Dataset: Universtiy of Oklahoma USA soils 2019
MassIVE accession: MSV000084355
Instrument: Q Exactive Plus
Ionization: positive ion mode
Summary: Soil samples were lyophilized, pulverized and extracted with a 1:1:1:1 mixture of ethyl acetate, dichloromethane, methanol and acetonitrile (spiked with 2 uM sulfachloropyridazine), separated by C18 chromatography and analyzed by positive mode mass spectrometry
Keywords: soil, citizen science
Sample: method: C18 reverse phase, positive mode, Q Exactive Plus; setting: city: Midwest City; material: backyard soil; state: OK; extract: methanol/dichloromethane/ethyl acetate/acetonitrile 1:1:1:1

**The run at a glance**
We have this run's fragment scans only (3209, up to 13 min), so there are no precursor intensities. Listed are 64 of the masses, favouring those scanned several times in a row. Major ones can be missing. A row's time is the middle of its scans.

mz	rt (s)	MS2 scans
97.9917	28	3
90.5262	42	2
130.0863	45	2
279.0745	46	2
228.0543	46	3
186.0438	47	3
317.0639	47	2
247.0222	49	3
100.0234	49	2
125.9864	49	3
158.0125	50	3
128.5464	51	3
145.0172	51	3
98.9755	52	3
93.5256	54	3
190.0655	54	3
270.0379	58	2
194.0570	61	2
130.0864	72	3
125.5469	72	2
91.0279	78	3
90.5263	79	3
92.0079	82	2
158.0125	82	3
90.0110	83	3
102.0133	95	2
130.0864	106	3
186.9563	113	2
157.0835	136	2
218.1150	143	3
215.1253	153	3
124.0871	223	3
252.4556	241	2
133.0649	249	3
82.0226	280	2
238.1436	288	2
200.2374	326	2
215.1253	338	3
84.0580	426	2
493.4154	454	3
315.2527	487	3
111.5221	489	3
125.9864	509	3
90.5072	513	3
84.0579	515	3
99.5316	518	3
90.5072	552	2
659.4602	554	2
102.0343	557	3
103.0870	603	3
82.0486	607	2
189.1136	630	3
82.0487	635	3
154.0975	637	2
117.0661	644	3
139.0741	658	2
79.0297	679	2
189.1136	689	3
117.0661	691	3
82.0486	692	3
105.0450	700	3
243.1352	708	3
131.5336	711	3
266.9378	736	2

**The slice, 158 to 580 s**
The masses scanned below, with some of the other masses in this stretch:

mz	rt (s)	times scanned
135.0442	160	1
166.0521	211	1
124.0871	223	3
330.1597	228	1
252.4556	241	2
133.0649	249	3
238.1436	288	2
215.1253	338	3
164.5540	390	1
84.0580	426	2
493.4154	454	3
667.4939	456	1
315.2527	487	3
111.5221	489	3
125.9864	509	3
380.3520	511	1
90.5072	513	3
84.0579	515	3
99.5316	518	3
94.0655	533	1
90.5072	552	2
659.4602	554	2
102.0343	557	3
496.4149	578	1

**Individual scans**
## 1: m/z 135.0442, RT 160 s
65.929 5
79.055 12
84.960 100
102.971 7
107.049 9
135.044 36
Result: Ion formula probably C8H7O2+.

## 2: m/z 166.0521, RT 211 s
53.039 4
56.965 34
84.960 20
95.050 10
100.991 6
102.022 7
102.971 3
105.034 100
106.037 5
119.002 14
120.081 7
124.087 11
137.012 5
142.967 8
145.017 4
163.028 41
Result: Unknown.

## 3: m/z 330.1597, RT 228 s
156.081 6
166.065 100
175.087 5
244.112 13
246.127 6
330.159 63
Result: Formula candidates: C21H20N3O+ 0.83. If right, neutral C21H19N3O, [M+H]+. If C21H20N3O+: assigned product ions: 246.127 C18H16N+, 244.112 C18H14N+, 175.087 C10H11N2O+, 166.065 C12H8N+, 156.081 C11H10N+.

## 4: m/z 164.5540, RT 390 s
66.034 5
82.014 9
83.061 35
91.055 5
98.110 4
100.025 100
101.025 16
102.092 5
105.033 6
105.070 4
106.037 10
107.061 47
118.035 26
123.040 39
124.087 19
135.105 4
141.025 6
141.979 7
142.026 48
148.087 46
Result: No confident match or formula.

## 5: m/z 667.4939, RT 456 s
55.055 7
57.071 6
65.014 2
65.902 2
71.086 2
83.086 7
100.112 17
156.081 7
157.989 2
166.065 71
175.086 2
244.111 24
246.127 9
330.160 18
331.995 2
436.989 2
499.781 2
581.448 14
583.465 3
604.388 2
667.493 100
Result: Fragments with one fitting formula: 156.081 C11H10N+, 100.112 C6H14N+, 83.086 C6H11+, 57.071 C4H9+, 55.055 C4H7+.

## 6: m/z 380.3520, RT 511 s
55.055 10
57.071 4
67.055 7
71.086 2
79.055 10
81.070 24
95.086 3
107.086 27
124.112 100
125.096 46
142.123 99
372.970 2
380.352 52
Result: Likely formula C24H45NO2 ([M+H]+, ion C24H46NO2+).
Peak assignments: 55.055 C4H7+; 57.071 C4H9+; 67.055 C5H7+; 79.055 C6H7+; 81.070 C6H9+; 107.086 C8H11+; 124.112 C8H14N+; 125.096 C8H13O+; 142.123 C8H16NO+; 380.352 C24H46NO2+ precursor

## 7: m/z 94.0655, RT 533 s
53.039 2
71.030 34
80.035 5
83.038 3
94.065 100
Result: Ion formula probably C6H8N+. Possibly formed in the source.

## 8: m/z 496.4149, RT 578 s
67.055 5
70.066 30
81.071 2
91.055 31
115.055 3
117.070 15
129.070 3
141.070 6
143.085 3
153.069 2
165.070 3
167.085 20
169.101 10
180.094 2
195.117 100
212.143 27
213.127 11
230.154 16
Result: Ion formula probably C33H54NO2+.
Peak assignments: 67.055 C5H7+; 70.066 C4H8N+; 91.055 C7H7+; 117.070 C9H9+; 141.070 C11H9+; 167.085 C13H11+; 169.101 C13H13+; 195.117 C15H15+; 212.143 C15H18N+; 213.127 C15H17O+; 230.154 C15H20NO+

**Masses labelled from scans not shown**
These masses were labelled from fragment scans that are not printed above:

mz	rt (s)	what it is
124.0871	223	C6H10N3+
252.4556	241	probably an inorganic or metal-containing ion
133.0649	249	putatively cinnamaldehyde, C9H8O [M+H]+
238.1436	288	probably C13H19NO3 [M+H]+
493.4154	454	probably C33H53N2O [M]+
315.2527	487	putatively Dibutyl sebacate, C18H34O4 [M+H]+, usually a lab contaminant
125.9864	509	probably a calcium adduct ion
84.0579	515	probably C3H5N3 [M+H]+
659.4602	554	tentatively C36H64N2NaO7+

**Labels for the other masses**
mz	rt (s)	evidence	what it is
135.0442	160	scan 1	tentatively C8H7O2+
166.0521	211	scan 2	unlabelled
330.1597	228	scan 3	unlabelled
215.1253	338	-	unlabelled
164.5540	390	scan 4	unlabelled
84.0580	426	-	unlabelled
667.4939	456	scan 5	unlabelled
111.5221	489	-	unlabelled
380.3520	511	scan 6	probably C24H45NO2 [M+H]+
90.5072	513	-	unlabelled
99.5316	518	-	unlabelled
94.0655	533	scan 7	tentatively C6H8N+
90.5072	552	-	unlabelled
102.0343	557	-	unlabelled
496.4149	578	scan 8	tentatively C33H54NO2+